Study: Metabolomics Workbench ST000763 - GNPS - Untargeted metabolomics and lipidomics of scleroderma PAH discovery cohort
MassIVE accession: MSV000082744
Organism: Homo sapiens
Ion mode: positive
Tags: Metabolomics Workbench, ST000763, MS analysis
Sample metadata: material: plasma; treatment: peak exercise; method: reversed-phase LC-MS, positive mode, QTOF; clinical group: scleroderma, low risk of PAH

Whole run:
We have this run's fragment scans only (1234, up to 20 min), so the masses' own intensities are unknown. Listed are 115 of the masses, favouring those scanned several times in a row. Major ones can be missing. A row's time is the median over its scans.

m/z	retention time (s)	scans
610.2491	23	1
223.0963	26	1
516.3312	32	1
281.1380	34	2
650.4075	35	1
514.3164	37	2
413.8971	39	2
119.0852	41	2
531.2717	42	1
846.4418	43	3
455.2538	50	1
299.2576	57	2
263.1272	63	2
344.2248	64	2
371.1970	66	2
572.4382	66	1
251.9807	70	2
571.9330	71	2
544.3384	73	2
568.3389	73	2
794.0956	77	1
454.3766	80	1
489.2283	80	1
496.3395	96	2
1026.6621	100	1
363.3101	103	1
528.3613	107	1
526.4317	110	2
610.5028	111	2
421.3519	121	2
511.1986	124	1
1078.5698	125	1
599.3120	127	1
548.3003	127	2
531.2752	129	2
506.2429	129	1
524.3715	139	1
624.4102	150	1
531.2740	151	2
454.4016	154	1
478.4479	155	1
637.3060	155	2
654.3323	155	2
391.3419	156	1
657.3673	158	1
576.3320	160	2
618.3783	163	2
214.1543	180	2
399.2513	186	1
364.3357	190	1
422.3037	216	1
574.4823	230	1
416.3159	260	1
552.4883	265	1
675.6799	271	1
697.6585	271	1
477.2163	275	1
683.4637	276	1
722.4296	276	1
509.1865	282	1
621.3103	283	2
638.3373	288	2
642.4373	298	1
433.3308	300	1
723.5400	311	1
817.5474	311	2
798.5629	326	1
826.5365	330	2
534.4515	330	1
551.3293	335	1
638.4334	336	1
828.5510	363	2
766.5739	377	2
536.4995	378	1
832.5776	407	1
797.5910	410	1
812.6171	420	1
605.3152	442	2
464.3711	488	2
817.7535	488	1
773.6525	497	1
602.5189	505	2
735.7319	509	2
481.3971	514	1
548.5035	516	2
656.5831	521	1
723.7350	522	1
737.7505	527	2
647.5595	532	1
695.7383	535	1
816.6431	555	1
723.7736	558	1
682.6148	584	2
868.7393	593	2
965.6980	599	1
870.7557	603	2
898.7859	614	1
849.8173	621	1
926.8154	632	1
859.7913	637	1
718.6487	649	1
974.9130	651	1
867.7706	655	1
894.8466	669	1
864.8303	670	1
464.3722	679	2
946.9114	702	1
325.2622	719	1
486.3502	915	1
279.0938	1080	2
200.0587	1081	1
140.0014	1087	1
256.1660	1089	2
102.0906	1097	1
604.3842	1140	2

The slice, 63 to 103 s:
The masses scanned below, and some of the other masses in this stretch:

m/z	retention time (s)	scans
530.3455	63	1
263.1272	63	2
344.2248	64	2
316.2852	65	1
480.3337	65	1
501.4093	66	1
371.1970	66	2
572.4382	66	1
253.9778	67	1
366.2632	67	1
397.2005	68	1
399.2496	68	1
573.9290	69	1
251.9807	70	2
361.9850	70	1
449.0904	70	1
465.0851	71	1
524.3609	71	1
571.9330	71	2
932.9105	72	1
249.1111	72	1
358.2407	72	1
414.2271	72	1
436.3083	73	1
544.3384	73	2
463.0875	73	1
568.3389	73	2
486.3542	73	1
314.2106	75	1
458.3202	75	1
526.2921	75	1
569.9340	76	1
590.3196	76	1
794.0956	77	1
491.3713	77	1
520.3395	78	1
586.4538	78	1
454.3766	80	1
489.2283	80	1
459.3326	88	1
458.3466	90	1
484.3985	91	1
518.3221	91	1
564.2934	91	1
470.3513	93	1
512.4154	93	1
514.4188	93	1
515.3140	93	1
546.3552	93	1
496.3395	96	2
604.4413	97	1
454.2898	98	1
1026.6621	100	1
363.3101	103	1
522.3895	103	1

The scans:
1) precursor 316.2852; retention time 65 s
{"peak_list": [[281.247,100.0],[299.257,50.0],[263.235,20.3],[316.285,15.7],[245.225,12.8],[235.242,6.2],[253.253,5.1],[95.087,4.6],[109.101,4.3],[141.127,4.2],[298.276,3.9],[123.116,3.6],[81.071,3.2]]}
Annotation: Assigned ions: 299.257 C18H35O3+, 281.247 C18H33O2+, 253.253 C17H33O+, 235.242 C17H31+. C18H38NO3+; most likely C18H34O3 as [M+NH4]+. No structure assigned. Estimated probability 0.98. Class: Fatty Acyls.
Possible structures for C18H34O3 [M+NH4]+ (probability):
- 10-Oxooctadecanoic acid, CCCCCCCCC(=O)CCCCCCCCC(=O)O 0.19
- FA 18:1+1O, CCCCCCCCC1OC1CCCCCCCC(=O)O 0.13
- 9-Oxooctadecanoic acid, CCCCCCCCCC(=O)CCCCCCCC(=O)O 0.10
- 8-oxo-octadecanoic acid, CCCCCCCCCCC(=O)CCCCCCC(=O)O 0.03
- 12-Oxooctadecanoic acid, CCCCCCC(=O)CCCCCCCCCCC(=O)O 0.03
- other 0.52

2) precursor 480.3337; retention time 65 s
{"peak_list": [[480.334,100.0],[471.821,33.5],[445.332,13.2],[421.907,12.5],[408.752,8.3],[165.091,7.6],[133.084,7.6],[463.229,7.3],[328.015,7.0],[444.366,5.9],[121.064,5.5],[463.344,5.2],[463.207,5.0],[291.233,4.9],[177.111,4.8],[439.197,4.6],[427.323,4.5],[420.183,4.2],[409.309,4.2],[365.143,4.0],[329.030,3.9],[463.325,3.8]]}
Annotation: Formula: undetermined. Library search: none.

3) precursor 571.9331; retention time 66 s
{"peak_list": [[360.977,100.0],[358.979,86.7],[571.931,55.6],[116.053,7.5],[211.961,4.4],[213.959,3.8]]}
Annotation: Likely inorganic or metal-containing ion. Estimated probability 0.80.

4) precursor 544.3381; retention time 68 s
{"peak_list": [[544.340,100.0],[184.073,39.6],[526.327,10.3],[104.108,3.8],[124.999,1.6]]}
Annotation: Fragment formulas: 184.073 C5H15NO4P+, 124.999 C2H6O4P+, 104.108 C5H14NO+. Lipid: LPC 20:4 (C28H50NO7P, [M+H]+).

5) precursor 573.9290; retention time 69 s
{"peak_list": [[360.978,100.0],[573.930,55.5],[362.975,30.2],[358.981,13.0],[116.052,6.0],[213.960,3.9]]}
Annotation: Likely inorganic or metal-containing ion. Estimated probability 0.65.

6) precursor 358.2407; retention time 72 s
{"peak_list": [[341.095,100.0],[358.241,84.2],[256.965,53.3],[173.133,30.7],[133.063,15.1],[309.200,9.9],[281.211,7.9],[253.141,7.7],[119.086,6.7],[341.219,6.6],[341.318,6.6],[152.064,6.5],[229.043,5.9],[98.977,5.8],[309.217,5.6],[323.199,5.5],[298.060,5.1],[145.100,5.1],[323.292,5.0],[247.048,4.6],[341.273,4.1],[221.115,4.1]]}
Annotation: Small ions: 119.086 C9H11+. Formula: undetermined. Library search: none.

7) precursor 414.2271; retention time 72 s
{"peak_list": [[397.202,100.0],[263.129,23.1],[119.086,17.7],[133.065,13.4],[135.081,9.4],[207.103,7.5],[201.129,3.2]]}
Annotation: Fragment formulas: 397.202 C24H29O5+, 263.129 C15H19O4+. C24H32NO5+; most likely C24H28O5 as [M+NH4]+. No structure assigned. Estimated probability 0.86.

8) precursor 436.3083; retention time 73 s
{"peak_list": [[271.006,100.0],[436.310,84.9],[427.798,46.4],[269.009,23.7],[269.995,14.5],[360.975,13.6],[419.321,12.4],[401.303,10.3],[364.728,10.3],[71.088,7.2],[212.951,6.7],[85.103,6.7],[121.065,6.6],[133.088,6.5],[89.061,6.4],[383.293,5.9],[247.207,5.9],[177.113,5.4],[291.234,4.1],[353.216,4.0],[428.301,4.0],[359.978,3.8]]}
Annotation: Small ions: 121.065 C8H9O+, 89.061 C4H9O2+. Formula: undetermined. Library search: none.

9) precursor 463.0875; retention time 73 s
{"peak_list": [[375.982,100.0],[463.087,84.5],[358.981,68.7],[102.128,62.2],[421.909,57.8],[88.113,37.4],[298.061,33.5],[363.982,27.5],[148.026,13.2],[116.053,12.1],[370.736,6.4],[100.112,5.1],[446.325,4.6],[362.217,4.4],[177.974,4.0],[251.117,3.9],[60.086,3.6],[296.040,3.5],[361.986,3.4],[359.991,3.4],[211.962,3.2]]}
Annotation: Small ions: 102.128 C6H16N+, 100.112 C6H14N+, 88.113 C5H14N+. Formula: undetermined. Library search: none.

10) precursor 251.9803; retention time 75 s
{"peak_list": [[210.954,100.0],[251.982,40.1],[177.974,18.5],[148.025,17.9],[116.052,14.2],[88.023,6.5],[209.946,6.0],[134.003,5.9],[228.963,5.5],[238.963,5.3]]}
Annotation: Candidate ion formulas, none certain: C6H6NO8S+, score 0.12. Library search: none.

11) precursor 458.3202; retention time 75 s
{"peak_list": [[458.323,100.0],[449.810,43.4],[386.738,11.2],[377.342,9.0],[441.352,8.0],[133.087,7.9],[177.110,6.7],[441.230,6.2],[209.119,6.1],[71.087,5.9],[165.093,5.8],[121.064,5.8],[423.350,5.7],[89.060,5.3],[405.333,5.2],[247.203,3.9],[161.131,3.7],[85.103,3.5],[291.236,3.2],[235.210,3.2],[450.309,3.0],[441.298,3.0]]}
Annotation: Small ions: 133.087 C6H13O3+, 89.060 C4H9O2+. Formula: undetermined. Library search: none.

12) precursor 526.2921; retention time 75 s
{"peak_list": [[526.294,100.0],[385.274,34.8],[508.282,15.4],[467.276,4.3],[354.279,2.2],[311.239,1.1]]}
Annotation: Peaks explained: 508.282 C27H43NO6P+, 385.274 C25H37O3+. Lipid: LPE 22:6 (C27H44NO7P, [M+H]+).

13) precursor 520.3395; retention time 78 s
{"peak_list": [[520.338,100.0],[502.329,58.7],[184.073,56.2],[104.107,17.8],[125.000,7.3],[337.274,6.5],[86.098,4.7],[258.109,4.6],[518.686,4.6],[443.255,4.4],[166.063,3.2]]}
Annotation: Lipid: LPC 18:2 (C26H50NO7P, [M+H]+).

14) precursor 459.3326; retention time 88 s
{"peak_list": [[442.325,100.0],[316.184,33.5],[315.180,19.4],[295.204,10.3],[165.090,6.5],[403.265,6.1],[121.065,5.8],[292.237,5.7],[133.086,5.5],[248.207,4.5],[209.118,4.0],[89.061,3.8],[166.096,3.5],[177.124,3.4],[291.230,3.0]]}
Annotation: Small ions: 133.086 C6H13O3+, 121.065 C8H9O+. Formula: undetermined. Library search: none.

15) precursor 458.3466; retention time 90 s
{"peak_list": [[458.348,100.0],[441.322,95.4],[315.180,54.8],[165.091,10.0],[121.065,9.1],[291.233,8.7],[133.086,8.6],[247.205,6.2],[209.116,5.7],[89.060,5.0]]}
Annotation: C25H48NO6+; most likely C25H44O6 as [M+NH4]+. No structure assigned. Estimated probability 0.99. Class: Benzene and substituted derivatives.
Possible structures for C25H44O6 [M+NH4]+ (probability):
- CCCCCCC(C)(C)c1ccc(OCCOCCOCCOCCOCCO)cc1 0.50
- CCCCCCCCCc1ccc(OCCOCCOCCOCCOCCO)cc1 0.06
- CCC(C)CCC(CC)c1ccc(OCCOCCOCCOCCOCCO)cc1 0.04
- CCCCCC(C)(CC)c1ccc(OCCOCCOCCOCCOCCO)cc1 0.04
- other 0.36

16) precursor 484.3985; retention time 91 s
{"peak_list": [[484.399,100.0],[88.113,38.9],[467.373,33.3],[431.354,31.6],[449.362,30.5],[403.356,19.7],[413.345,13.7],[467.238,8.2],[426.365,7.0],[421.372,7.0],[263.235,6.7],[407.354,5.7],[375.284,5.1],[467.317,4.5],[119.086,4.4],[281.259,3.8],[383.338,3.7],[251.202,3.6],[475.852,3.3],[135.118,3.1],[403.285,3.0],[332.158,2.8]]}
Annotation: Losses from the precursor: NH3 to 467.373, H2O + NH3 to 449.362. Small ions: 119.086 C9H11+, 88.113 C5H14N+. Candidate ion formulas, none certain: C28H54NO5+, score 0.90. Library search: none.

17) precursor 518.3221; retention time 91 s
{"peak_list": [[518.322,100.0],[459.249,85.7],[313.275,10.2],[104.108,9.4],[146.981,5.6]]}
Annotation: Neutral losses: C3H9N (trimethylamine) to 459.249. Marker ions: 104.108 choline. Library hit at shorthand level: LPC 16:0 | C24H50NO7P | [M+Na]+. (lysophosphatidylcholine)

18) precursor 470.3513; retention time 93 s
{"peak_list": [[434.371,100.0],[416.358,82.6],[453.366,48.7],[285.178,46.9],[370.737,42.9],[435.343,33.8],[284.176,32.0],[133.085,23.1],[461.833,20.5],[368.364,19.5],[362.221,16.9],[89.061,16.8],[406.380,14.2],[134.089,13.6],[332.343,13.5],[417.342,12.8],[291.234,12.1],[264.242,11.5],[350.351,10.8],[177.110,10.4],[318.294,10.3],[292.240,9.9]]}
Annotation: Formula: undetermined. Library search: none.

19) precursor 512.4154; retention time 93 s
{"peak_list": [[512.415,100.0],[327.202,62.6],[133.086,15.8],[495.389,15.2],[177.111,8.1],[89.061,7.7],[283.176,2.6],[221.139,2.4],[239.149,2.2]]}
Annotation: C26H58NO8+; most likely C26H54O8 as [M+NH4]+. No structure assigned. Estimated probability 0.97. Class: Organooxygen compounds.
Possible structures for C26H54O8 [M+NH4]+ (probability):
- Dodecylheptaglycol, CCCCCCCCCCCCOCCOCCOCCOCCOCCOCCOCCO 0.18
- CCCCCCCCCCC(C)OCCOCCOCCOCCOCCOCCOCCO (in silico) 0.07
- CCCCCCCC(CCCC)OCCOCCOCCOCCOCCOCCOCCO 0.06
- other 0.69

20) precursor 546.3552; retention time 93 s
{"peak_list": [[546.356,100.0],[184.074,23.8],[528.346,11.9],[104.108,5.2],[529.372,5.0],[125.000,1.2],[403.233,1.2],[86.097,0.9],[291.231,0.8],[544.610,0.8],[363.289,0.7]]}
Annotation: Peaks explained: 528.346 C28H51NO6P+, 184.074 C5H15NO4P+, 125.000 C2H6O4P+, 104.108 C5H14NO+. lysophosphatidylcholine; LPC 20:3; C28H52NO7P; [M+H]+.

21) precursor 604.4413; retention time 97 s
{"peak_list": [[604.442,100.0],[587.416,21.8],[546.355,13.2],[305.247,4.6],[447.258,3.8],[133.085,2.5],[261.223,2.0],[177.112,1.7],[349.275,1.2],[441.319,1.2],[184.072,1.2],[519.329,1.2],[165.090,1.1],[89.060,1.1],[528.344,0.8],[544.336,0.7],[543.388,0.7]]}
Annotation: Losses from the precursor: NH3 to 587.416. Tentative composition C32H62NO9+. Estimated probability 0.59.
Possible structures for C32H58O9 [M+NH4]+ (probability):
- CCCCCCCCCCc1ccc(OCCOCCOCCOCCOCCOCCOCCOCCO)cc1 (in silico) 0.17
- other 0.83

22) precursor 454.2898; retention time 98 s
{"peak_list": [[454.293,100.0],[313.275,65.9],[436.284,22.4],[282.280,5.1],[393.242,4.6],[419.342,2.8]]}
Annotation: Tentative: LPE 16:0 (C21H44NO7P, [M+H]+). (lysophosphatidylethanolamine)

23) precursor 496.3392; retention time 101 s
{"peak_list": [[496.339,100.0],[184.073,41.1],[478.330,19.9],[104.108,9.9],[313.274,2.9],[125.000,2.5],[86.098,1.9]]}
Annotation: Assigned ions: 478.330 C24H49NO6P+, 313.274 C19H37O3+, 184.073 C5H15NO4P+, 125.000 C2H6O4P+, 104.108 C5H14NO+. Level 3: LPC 16:0 | C24H50NO7P | [M+H]+.

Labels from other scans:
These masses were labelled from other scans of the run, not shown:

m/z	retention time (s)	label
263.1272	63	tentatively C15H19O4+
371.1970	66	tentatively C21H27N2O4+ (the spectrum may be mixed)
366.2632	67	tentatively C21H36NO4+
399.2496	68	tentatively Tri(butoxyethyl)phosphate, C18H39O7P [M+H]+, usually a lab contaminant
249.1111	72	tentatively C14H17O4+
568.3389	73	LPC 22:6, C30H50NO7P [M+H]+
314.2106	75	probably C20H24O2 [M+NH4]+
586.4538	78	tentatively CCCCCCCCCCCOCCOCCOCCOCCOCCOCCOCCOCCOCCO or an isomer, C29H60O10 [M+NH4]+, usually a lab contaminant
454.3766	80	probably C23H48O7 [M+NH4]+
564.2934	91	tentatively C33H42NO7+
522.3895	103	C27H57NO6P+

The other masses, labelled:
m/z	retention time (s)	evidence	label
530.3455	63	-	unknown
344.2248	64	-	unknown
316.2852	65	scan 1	probably C18H34O3 [M+NH4]+
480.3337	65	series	likely a PEG-type polymer or detergent, in a series 44.026 Da apart in neutral mass
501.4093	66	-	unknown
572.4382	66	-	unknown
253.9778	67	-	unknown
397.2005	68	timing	probably [M+H]+ of the molecule that gives 414.2271 (C24H28O5)
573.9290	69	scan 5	probably an inorganic or metal-containing ion
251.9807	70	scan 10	unknown
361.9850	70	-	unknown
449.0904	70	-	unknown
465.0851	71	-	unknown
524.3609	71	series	likely a PEG-type polymer or detergent, in a series 44.026 Da apart in neutral mass
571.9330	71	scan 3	probably an inorganic or metal-containing ion
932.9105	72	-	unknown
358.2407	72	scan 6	unknown
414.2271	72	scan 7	probably C24H28O5 [M+NH4]+
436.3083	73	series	likely a PEG-type polymer or detergent, in a series 44.026 Da apart in neutral mass
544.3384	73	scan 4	LPC 20:4, C28H50NO7P [M+H]+
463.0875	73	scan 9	unknown
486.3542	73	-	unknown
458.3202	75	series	likely a PEG-type polymer or detergent, in a series 44.026 Da apart in neutral mass
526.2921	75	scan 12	LPE 22:6, C27H44NO7P [M+H]+
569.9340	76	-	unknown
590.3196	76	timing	probably [M+Na]+ of the molecule that gives 568.3389 (LPC 22:6)
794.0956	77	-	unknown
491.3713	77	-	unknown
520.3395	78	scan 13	LPC 18:2, C26H50NO7P [M+H]+
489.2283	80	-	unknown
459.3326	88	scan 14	unknown
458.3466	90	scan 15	probably C25H44O6 [M+NH4]+, in a PEG-type series, so probably a contaminant
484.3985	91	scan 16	unknown
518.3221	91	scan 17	putatively LPC 16:0, C24H50NO7P [M+Na]+
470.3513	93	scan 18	unknown
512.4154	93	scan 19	probably C26H54O8 [M+NH4]+
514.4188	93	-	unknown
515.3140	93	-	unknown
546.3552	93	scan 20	LPC 20:3, C28H52NO7P [M+H]+
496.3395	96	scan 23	LPC 16:0, C24H50NO7P [M+H]+
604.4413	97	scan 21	tentatively C32H62NO9+
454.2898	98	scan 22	tentatively LPE 16:0 or an isomer, C21H44NO7P [M+H]+
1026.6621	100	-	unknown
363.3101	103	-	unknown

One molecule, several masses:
- At 72 s, 2 masses probably come from one molecule, C24H28O5: 414.2271 [M+NH4]+ and 397.2005 [M+H]+.
- At 73 s, 2 masses probably come from one molecule, LPC 22:6 (C30H50NO7P): 568.3389 [M+H]+ and 590.3196 [M+Na]+.